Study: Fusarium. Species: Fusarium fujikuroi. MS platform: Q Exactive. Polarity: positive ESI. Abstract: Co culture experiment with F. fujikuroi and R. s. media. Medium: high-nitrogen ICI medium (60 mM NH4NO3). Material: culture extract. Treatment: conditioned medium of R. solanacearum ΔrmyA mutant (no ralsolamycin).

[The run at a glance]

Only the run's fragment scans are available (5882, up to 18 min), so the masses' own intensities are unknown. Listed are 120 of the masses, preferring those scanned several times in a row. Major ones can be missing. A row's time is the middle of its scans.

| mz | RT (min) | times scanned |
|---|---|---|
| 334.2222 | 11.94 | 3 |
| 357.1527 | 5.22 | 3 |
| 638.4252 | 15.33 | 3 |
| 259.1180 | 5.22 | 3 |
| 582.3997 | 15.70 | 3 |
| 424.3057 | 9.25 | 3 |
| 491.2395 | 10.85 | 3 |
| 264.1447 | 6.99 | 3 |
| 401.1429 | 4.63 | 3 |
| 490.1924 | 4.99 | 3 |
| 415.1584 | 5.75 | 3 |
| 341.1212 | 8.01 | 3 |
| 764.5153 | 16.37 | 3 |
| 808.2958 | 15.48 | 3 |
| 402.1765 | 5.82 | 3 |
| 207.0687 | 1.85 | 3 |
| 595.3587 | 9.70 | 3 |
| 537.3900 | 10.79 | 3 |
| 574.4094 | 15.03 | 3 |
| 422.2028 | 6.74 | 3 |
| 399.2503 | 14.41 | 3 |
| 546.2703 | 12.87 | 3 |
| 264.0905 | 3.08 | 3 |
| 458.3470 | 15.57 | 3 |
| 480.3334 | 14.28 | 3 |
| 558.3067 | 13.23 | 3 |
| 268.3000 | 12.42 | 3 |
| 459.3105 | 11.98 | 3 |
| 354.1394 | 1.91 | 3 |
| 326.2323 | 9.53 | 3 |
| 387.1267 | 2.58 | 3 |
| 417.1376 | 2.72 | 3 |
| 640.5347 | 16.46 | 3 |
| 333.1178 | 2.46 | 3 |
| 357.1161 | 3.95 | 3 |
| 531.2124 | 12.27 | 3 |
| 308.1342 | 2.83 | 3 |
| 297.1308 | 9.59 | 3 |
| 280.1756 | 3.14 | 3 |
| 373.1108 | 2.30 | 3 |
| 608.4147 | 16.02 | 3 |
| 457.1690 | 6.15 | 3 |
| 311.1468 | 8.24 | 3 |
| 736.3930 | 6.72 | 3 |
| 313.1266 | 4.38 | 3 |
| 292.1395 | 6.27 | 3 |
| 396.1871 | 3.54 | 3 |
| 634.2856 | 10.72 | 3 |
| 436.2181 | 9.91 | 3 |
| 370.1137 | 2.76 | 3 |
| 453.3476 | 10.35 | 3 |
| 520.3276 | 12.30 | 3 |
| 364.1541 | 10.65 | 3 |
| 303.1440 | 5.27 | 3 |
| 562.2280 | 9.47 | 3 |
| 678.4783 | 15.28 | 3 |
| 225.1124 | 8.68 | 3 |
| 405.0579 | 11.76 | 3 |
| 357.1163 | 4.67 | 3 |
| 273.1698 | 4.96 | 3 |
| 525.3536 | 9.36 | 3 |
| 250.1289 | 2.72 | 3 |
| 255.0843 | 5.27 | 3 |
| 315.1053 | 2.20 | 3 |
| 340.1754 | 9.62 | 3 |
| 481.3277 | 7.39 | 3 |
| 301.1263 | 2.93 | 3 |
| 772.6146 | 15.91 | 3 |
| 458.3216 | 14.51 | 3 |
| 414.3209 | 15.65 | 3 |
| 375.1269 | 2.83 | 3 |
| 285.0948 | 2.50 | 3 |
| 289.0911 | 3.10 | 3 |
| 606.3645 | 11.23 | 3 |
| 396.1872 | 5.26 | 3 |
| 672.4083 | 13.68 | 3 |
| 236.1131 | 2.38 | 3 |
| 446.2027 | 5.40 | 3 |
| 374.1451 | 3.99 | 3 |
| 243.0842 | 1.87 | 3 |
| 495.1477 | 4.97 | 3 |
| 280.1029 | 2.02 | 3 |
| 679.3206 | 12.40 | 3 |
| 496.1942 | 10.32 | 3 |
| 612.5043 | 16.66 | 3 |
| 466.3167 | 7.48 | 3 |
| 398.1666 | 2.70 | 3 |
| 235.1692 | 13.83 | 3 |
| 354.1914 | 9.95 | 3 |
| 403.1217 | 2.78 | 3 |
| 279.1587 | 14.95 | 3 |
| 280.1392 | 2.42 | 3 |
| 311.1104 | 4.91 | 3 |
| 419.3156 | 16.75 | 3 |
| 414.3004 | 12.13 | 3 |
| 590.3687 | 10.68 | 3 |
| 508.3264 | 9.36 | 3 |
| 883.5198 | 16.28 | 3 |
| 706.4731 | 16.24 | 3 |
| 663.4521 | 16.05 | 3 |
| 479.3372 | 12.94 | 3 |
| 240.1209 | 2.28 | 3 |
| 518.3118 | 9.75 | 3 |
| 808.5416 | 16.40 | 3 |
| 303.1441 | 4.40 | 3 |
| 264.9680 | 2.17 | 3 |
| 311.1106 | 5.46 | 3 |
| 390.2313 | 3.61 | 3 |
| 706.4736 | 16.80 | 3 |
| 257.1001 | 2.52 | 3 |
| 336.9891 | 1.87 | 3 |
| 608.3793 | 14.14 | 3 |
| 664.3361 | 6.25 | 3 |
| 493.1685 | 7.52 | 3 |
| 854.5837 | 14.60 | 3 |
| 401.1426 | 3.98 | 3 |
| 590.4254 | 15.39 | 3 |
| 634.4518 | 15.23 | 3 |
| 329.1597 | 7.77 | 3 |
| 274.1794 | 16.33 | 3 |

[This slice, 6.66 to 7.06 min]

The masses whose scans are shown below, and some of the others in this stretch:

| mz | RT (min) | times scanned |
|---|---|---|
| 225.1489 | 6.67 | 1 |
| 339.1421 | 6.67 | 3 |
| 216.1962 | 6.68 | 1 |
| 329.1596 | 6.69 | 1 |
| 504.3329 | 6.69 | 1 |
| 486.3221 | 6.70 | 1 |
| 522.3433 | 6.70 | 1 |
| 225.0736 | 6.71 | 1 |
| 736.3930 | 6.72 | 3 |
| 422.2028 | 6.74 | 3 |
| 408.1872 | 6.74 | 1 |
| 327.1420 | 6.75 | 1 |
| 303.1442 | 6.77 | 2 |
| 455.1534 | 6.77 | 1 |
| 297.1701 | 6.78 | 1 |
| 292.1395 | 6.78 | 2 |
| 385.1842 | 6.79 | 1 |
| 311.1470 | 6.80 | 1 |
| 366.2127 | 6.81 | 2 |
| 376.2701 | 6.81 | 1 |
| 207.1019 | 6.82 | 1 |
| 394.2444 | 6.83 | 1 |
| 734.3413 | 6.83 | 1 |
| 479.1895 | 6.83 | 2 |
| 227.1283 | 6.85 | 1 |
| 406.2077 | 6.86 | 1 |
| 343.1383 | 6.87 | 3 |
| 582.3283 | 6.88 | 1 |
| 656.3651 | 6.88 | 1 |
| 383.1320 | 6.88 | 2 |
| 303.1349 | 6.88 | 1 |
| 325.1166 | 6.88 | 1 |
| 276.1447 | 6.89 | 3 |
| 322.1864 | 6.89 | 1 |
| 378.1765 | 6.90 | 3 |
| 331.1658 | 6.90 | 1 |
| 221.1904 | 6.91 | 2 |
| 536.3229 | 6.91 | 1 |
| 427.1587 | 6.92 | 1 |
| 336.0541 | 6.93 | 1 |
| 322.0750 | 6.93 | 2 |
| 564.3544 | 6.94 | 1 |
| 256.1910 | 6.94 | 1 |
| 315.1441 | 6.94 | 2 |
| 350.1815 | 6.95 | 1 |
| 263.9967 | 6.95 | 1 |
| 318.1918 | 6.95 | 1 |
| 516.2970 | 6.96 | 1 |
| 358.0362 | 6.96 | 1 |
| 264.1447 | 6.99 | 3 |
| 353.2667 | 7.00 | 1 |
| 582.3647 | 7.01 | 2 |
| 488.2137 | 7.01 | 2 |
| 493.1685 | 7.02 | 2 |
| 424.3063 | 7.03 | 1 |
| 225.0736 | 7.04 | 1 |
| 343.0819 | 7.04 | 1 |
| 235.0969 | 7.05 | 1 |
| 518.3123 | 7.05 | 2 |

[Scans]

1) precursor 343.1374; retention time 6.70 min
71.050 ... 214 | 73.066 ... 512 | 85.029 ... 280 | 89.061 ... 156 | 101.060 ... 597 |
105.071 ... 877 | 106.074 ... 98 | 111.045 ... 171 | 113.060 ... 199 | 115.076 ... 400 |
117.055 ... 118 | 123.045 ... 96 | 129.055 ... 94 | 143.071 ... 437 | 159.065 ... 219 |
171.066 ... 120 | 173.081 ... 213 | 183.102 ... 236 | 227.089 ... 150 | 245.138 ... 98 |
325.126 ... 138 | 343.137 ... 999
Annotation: Ranked ion formulas (unconfirmed): C16H23O8+ 0.80. If right, neutral C16H22O8, [M+H]+. Assuming C16H23O8+: assigned product ions: 245.138 C12H21O5+, 183.102 C10H15O3+, 173.081 C8H13O4+, 171.066 C8H11O4+, 159.065 C7H11O4+, 129.055 C6H9O3+, 123.045 C7H7O2+, 117.055 C5H9O3+, 115.076 C6H11O2+, 113.060 C6H9O2+, 111.045 C6H7O2+, 105.071 C8H9+, 101.060 C5H9O2+, 89.061 C4H9O2+, 85.029 C4H5O2+, 73.066 C4H9O+, 71.050 C4H7O+. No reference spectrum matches.

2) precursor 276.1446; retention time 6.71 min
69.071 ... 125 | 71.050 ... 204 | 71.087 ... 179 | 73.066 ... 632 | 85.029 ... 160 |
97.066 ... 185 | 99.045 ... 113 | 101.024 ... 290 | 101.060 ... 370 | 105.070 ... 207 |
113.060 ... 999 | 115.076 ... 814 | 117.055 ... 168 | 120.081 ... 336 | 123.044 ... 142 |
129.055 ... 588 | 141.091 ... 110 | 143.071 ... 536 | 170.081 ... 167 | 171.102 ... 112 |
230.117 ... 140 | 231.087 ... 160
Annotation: Neutral losses: C2H7N to 231.087, C8H13NO5 to 73.066. Ranked ion formulas (unconfirmed): C12H22NO6+ 0.90. Assuming C12H22NO6+: fragment formulas: 231.087 C10H15O6+, 171.102 C9H15O3+, 170.081 C8H12NO3+, 141.091 C8H13O2+, 129.055 C6H9O3+, 123.044 C7H7O2+, 117.055 C5H9O3+, 115.076 C6H11O2+, 113.060 C6H9O2+, 105.070 C8H9+, 101.060 C5H9O2+, 101.024 C4H5O3+, 99.045 C5H7O2+, 97.066 C6H9O+, 85.029 C4H5O2+, 73.066 C4H9O+, 71.087 C5H11+, 71.050 C4H7O+, 69.071 C5H9+. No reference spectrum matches.

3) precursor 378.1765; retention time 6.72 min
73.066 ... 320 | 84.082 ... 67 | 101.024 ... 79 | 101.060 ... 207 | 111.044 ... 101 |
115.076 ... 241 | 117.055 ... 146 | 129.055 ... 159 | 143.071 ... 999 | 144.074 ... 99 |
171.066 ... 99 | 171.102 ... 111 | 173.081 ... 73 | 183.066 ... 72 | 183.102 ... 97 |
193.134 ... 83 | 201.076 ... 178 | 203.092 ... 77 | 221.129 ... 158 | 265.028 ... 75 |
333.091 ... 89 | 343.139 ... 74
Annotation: Ion formula probably C16H28NO9+.
Peak assignments:
  343.139 C16H23O8+ loss of H2O + NH3
  203.092 C9H15O5+
  201.076 C9H13O5+
  183.102 C10H15O3+
  183.066 C9H11O4+
  173.081 C8H13O4+
  171.102 C9H15O3+
  171.066 C8H11O4+
  129.055 C6H9O3+
  117.055 C5H9O3+
  115.076 C6H11O2+
  111.044 C6H7O2+
  101.060 C5H9O2+
  101.024 C4H5O3+
  73.066 C4H9O+

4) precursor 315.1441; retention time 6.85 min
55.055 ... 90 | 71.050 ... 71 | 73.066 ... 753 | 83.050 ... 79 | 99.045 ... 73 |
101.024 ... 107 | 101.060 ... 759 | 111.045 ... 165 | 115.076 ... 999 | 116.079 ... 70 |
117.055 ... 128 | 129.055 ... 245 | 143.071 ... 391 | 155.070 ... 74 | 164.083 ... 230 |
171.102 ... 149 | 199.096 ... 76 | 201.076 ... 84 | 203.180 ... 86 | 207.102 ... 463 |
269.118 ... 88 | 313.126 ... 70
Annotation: Ranked ion formulas (unconfirmed): C15H23O7+ 0.79. If right, neutral C15H22O7, [M+H]+. Assuming C15H23O7+: assigned product ions: 207.102 C12H15O3+, 201.076 C9H13O5+, 199.096 C10H15O4+, 171.102 C9H15O3+, 155.070 C8H11O3+, 129.055 C6H9O3+, 117.055 C5H9O3+, 115.076 C6H11O2+, 111.045 C6H7O2+, 101.060 C5H9O2+, 101.024 C4H5O3+, 99.045 C5H7O2+, 83.050 C5H7O+, 73.066 C4H9O+, 71.050 C4H7O+, 55.055 C4H7+. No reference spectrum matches.

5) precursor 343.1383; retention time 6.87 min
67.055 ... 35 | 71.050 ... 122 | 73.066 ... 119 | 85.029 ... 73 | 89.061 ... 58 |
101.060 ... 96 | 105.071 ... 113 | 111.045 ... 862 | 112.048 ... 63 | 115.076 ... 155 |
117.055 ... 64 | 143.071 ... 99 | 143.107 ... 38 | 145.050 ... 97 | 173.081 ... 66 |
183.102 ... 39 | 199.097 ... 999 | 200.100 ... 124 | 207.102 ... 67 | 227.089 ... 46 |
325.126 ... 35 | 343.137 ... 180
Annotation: Ion formula probably C16H23O8+.
Peak assignments:
  343.137 precursor
  207.102 C12H15O3+
  199.097 C10H15O4+
  173.081 C8H13O4+
  145.050 C6H9O4+
  117.055 C5H9O3+
  115.076 C6H11O2+
  111.045 C6H7O2+
  105.071 C8H9+
  101.060 C5H9O2+
  89.061 C4H9O2+
  85.029 C4H5O2+
  73.066 C4H9O+
  71.050 C4H7O+

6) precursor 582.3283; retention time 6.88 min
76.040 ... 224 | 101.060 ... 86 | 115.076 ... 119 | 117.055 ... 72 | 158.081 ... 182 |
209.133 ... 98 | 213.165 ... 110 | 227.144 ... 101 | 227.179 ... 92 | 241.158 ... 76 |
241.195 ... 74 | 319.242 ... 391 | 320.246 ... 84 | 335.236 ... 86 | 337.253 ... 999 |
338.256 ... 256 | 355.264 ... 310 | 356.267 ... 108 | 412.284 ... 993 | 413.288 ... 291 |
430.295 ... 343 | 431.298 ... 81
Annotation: By mass alone: 117.055 C5H9O3+, 76.040 C2H6NO2+. No confident formula. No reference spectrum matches.

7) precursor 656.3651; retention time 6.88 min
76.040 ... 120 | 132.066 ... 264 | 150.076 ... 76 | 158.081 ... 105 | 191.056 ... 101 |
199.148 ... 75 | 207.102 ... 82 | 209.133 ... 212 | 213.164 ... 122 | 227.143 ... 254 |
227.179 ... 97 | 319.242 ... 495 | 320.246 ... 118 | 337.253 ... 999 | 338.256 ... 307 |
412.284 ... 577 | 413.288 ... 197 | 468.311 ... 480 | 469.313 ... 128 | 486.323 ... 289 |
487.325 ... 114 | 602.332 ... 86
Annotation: By mass alone: 132.066 C5H10NO3+, 76.040 C2H6NO2+. Ranked ion formulas (unconfirmed): C33H54NO12+ 0.21. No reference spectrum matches.

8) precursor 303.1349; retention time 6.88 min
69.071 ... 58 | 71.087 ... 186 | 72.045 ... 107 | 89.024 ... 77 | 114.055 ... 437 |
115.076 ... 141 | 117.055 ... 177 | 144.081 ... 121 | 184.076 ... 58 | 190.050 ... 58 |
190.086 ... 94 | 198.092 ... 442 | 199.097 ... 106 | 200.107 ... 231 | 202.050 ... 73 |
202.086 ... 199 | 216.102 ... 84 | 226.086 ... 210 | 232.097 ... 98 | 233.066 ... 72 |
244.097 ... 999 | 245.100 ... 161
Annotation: Ion formula probably C16H19N2O4+.
Peak assignments:
  244.097 C14H14NO3+ loss of C2H5NO
  232.097 C13H14NO3+ loss of C3H5NO
  226.086 C14H12NO2+ loss of C2H7NO2
  216.102 C13H14NO2+ loss of C3H5NO2
  202.086 C12H12NO2+
  202.050 C11H8NO3+
  200.107 C13H14NO+
  198.092 C13H12NO+
  190.086 C11H12NO2+
  190.050 C10H8NO3+
  184.076 C12H10NO+
  144.081 C10H10N+
  117.055 C5H9O3+
  115.076 C6H11O2+
  114.055 C5H8NO2+
  89.024 C3H5O3+
  72.045 C3H6NO+
  71.087 C5H11+
  69.071 C5H9+

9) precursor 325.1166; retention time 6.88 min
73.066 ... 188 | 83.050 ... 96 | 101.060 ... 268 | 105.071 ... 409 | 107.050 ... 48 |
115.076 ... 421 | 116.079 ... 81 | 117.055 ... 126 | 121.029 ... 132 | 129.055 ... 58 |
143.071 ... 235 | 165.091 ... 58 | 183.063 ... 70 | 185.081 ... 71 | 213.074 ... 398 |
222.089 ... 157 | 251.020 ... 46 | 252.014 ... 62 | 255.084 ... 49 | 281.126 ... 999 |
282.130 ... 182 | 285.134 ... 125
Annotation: By mass alone: 117.055 C5H9O3+, 105.071 C8H9+, 101.060 C5H9O2+, 83.050 C5H7O+, 73.066 C4H9O+. No confident formula. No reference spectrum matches.

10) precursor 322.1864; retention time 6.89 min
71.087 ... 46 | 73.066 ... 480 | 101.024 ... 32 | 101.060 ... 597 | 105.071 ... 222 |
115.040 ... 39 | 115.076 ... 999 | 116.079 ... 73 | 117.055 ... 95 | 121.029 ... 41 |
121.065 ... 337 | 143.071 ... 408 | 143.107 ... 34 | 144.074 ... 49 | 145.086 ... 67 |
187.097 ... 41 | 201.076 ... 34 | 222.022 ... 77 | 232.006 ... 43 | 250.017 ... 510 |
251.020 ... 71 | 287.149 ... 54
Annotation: Likely formula C14H24O7 ([M+NH4]+, ion C14H28NO7+).
Peak assignments:
  287.149 C14H23O6+ loss of H2O + NH3
  187.097 C9H15O4+
  145.086 C7H13O3+
  121.065 C8H9O+
  121.029 C7H5O2+
  117.055 C5H9O3+
  115.076 C6H11O2+
  105.071 C8H9+
  101.060 C5H9O2+
  73.066 C4H9O+
  71.087 C5H11+

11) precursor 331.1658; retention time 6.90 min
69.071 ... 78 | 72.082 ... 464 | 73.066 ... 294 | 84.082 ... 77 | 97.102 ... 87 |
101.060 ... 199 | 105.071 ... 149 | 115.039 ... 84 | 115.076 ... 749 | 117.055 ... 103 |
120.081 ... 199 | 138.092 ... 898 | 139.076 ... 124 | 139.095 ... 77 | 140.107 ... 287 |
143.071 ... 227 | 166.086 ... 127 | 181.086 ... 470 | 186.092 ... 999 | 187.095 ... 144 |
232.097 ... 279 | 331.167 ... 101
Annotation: By mass alone: 120.081 C8H10N+, 117.055 C5H9O3+, 115.039 C5H7O3+, 105.071 C8H9+, 101.060 C5H9O2+, 97.102 C7H13+, 84.082 C5H10N+, 73.066 C4H9O+, 72.082 C4H10N+, 69.071 C5H9+. Ranked ion formulas (unconfirmed): C18H23N2O4+ 0.43. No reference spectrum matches.

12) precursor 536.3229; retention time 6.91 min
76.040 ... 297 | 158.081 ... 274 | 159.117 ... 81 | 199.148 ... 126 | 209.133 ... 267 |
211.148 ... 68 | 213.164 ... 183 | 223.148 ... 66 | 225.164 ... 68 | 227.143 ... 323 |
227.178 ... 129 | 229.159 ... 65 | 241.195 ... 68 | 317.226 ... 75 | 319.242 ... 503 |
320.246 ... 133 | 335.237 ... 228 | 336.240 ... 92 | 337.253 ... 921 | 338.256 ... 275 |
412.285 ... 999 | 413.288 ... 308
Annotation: By mass alone: 159.117 C12H15+, 76.040 C2H6NO2+. No confident formula. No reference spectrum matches.

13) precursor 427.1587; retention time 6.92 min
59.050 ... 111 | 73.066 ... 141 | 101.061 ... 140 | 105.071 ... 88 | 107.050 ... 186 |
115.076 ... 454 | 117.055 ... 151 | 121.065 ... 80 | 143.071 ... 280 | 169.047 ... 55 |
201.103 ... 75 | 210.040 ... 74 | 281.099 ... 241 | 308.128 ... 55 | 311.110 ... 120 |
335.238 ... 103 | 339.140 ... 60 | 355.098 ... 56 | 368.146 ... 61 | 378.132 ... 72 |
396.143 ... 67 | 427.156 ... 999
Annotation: By mass alone: 117.055 C5H9O3+, 107.050 C7H7O+, 105.071 C8H9+, 101.061 C5H9O2+, 73.066 C4H9O+, 59.050 C3H7O+. No confident formula. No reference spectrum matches.

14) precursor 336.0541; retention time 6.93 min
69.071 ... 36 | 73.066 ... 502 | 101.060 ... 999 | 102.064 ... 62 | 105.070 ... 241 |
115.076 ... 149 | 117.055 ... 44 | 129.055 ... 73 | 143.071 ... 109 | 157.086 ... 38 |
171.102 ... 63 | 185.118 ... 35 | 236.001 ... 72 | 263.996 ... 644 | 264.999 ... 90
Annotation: Ranked ion formulas (unconfirmed): C15H14NO6S+ 0.61. If right, neutral C15H13NO6S, [M+H]+. Assuming C15H14NO6S+: assigned product ions: 263.996 C11H6NO5S+, 236.001 C10H6NO4S+, 129.055 C6H9O3+, 117.055 C5H9O3+, 105.070 C8H9+, 101.060 C5H9O2+. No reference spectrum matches.

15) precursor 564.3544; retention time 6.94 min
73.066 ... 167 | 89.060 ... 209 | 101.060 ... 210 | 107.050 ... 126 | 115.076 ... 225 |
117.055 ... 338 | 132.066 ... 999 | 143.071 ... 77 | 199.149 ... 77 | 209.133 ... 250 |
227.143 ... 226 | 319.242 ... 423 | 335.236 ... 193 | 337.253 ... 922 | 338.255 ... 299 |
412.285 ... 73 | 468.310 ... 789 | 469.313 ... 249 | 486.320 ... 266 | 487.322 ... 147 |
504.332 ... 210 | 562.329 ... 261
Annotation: Ion formula probably C31H50NO8+.
Peak assignments:
  504.332 C29H46NO6+ loss of C2H4O2
  486.320 C26H46O8+•
  412.285 C26H38NO3+
  337.253 C24H33O+
  227.143 C16H19O+
  209.133 C16H17+
  199.149 C15H19+
  132.066 C5H10NO3+
  117.055 C5H9O3+
  115.076 C6H11O2+
  107.050 C7H7O+
  101.060 C5H9O2+
  73.066 C4H9O+

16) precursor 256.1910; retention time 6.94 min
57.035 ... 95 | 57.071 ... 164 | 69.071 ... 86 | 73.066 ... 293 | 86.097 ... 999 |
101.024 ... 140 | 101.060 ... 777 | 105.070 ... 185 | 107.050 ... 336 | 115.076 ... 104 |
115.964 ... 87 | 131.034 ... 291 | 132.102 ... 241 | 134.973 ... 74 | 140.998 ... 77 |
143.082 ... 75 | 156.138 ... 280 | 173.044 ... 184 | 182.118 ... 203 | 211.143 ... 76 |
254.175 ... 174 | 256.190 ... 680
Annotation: Likely formula C14H25NO3 ([M+H]+, ion C14H26NO3+). Class: Carboxylic acids and derivatives.
Peak assignments:
  256.190 precursor
  182.118 C10H16NO2+ loss of C4H10O
  156.138 C9H18NO+
  132.102 C6H14NO2+
  115.076 C6H11O2+
  107.050 C7H7O+
  105.070 C8H9+
  101.060 C5H9O2+
  101.024 C4H5O3+
  86.097 C5H12N+
  73.066 C4H9O+
  69.071 C5H9+
  57.071 C4H9+
  57.035 C3H5O+

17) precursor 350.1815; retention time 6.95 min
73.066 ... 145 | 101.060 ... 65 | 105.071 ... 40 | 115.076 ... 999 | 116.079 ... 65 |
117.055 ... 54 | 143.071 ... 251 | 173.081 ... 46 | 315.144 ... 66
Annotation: Likely formula C15H24O8 ([M+NH4]+, ion C15H28NO8+).
Peak assignments:
  315.144 C15H23O7+ loss of H2O + NH3
  173.081 C8H13O4+
  117.055 C5H9O3+
  115.076 C6H11O2+
  105.071 C8H9+
  101.060 C5H9O2+
  73.066 C4H9O+

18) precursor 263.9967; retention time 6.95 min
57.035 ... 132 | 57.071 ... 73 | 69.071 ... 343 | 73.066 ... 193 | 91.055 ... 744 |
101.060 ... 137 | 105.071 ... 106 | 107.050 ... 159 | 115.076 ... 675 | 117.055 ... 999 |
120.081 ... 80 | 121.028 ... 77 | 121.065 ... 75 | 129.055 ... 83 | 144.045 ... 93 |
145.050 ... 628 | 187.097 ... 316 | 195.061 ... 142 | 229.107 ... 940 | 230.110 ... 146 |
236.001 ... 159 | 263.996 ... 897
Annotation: By mass alone: 57.071 C4H9+, 57.035 C3H5O+. No confident formula. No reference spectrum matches.

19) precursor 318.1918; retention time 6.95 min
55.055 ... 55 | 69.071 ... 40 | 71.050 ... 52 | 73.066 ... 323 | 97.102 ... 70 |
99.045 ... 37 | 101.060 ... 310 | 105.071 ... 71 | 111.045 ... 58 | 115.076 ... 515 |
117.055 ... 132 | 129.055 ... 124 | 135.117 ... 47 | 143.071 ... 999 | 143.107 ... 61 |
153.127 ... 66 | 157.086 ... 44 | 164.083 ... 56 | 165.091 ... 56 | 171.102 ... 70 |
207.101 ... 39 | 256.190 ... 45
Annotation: Likely formula C15H24O6 ([M+NH4]+, ion C15H28NO6+).
Peak assignments:
  256.190 C14H26NO3+ loss of CH2O3
  171.102 C9H15O3+
  165.091 C10H13O2+
  157.086 C8H13O3+
  153.127 C10H17O+
  143.107 C8H15O2+
  135.117 C10H15+
  129.055 C6H9O3+
  117.055 C5H9O3+
  115.076 C6H11O2+
  111.045 C6H7O2+
  105.071 C8H9+
  101.060 C5H9O2+
  97.102 C7H13+
  73.066 C4H9O+
  71.050 C4H7O+
  69.071 C5H9+
  55.055 C4H7+

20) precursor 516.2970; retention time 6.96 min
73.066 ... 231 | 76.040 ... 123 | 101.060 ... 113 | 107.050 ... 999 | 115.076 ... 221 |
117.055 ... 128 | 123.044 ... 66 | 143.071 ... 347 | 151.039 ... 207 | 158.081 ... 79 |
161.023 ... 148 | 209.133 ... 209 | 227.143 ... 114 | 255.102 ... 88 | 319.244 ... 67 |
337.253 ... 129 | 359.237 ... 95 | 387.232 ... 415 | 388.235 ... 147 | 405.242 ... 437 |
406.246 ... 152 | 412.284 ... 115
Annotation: By mass alone: 117.055 C5H9O3+, 101.060 C5H9O2+, 76.040 C2H6NO2+, 73.066 C4H9O+. Ranked ion formulas (unconfirmed): C29H42NO7+ 0.40. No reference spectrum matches.

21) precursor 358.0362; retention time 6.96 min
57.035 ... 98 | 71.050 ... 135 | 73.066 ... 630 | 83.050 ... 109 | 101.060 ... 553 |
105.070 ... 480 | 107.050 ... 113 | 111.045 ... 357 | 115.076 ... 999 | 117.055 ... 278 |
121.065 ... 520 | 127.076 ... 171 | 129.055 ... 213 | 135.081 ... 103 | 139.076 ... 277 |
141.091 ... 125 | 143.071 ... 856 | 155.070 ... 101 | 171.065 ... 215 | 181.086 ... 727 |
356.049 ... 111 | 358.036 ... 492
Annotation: By mass alone: 117.055 C5H9O3+, 107.050 C7H7O+, 105.070 C8H9+, 101.060 C5H9O2+, 83.050 C5H7O+, 73.066 C4H9O+, 71.050 C4H7O+, 57.035 C3H5O+. Ranked ion formulas (unconfirmed): C15H13NNaO6S+ 0.09. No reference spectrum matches.

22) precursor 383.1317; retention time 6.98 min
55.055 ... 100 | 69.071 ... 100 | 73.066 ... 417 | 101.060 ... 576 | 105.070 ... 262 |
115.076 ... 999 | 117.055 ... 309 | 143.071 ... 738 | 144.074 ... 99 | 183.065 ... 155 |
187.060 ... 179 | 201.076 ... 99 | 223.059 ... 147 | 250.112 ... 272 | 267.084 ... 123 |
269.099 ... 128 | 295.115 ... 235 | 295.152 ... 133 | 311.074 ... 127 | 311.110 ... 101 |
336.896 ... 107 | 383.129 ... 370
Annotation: By mass alone: 117.055 C5H9O3+, 105.070 C8H9+, 101.060 C5H9O2+, 73.066 C4H9O+, 69.071 C5H9+, 55.055 C4H7+. Ranked ion formulas (unconfirmed): C16H24NaO9+ 0.21. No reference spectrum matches.

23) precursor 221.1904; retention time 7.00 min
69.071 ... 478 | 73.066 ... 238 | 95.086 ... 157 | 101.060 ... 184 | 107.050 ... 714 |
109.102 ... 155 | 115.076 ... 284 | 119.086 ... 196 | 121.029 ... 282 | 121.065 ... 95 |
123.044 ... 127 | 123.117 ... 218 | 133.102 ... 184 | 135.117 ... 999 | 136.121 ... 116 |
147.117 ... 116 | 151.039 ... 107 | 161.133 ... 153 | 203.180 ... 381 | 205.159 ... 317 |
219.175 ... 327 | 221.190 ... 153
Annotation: The ion is C15H25O+.
Peak assignments:
  221.190 precursor
  205.159 C14H21O+ loss of CH4
  203.180 C15H23+ loss of H2O
  161.133 C12H17+ loss of C3H8O
  147.117 C11H15+ loss of C4H10O
  135.117 C10H15+ loss of C5H10O
  133.102 C10H13+ loss of C5H12O
  123.117 C9H15+ loss of C6H10O
  121.065 C8H9O+
  119.086 C9H11+
  109.102 C8H13+
  107.050 C7H7O+
  95.086 C7H11+
  73.066 C4H9O+
  69.071 C5H9+

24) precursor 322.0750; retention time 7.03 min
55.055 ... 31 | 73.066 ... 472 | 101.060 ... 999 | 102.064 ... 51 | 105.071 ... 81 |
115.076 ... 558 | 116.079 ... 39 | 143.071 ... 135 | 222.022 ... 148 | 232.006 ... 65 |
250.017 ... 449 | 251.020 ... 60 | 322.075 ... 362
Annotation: Ranked ion formulas (unconfirmed): C15H16NO5S+ 0.75. If right, neutral C15H15NO5S, [M+H]+. Assuming C15H16NO5S+: assigned ions: 250.017 C11H8NO4S+, 232.006 C11H6NO3S+, 222.022 C10H8NO3S+, 115.076 C6H11O2+, 105.071 C8H9+, 101.060 C5H9O2+, 73.066 C4H9O+. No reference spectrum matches.

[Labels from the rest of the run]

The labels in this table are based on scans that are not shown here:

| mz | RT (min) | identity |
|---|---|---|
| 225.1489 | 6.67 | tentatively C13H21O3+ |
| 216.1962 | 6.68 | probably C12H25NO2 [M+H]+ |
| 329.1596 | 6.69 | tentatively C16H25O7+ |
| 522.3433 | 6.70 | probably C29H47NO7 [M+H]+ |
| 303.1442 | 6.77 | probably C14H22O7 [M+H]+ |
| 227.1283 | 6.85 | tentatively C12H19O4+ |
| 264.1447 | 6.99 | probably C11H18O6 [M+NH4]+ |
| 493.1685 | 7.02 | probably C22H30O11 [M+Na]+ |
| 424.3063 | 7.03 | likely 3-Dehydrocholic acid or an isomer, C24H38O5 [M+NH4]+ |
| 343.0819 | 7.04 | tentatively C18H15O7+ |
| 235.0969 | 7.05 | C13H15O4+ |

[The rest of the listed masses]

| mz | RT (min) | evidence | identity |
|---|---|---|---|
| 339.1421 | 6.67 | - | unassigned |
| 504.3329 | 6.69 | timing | probably [M+H-H2O]+ of the molecule that gives 522.3433 (C29H47NO7) |
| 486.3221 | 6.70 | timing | probably [M+H-2H2O]+ of the molecule that gives 522.3433 (C29H47NO7) |
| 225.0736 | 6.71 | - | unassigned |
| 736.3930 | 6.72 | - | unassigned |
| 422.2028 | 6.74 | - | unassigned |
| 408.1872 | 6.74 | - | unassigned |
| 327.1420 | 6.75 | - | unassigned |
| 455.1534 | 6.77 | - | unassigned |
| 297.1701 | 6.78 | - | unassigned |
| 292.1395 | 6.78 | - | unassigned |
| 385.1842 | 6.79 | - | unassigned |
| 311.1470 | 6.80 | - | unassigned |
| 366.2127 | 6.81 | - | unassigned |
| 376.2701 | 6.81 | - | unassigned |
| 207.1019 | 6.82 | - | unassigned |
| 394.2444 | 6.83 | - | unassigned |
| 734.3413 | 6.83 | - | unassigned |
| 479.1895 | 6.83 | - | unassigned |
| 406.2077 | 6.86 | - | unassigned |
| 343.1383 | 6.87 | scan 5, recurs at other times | tentatively C16H23O8+ (perhaps background, or a peak's tail) |
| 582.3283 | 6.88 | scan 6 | unassigned |
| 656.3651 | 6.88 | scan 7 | unassigned |
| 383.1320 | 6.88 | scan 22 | unassigned |
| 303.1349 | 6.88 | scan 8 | tentatively C16H19N2O4+ |
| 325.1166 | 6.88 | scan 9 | unassigned |
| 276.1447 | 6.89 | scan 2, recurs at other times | unassigned (perhaps background, or a peak's tail) |
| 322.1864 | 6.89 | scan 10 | probably C14H24O7 [M+NH4]+ |
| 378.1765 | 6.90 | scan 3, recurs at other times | tentatively C16H28NO9+ (perhaps background, or a peak's tail) |
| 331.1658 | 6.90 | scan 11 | unassigned |
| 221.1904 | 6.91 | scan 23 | C15H25O+ |
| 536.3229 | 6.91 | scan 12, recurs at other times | unassigned (perhaps background, or a peak's tail) |
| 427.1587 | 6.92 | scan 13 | unassigned |
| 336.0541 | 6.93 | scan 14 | unassigned |
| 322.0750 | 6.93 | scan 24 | unassigned |
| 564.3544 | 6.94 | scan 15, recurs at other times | tentatively C31H50NO8+ (perhaps background, or a peak's tail) |
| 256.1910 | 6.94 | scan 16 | probably C14H25NO3 [M+H]+ |
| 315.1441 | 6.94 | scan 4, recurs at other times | unassigned (perhaps background, or a peak's tail) |
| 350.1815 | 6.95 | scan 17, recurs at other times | probably C15H24O8 [M+NH4]+ (perhaps background, or a peak's tail) |
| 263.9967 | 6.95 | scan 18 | unassigned |
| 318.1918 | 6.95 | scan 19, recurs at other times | probably C15H24O6 [M+NH4]+ (perhaps background, or a peak's tail) |
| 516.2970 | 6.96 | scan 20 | unassigned |
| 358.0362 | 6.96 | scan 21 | unassigned |
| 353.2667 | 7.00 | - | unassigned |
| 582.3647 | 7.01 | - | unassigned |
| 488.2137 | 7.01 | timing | probably [M+NH4]+ of the molecule that gives 493.1685 (C22H30O11) |
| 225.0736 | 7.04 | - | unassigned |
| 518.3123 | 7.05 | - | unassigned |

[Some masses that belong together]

- At 6.70 min, 3 masses probably come from one molecule, C29H47NO7: 522.3433 [M+H]+, 504.3329 [M+H-H2O]+ and 486.3221 [M+H-2H2O]+.
- At 7.02 min, 2 masses probably come from one molecule, C22H30O11: 493.1685 [M+Na]+ and 488.2137 [M+NH4]+.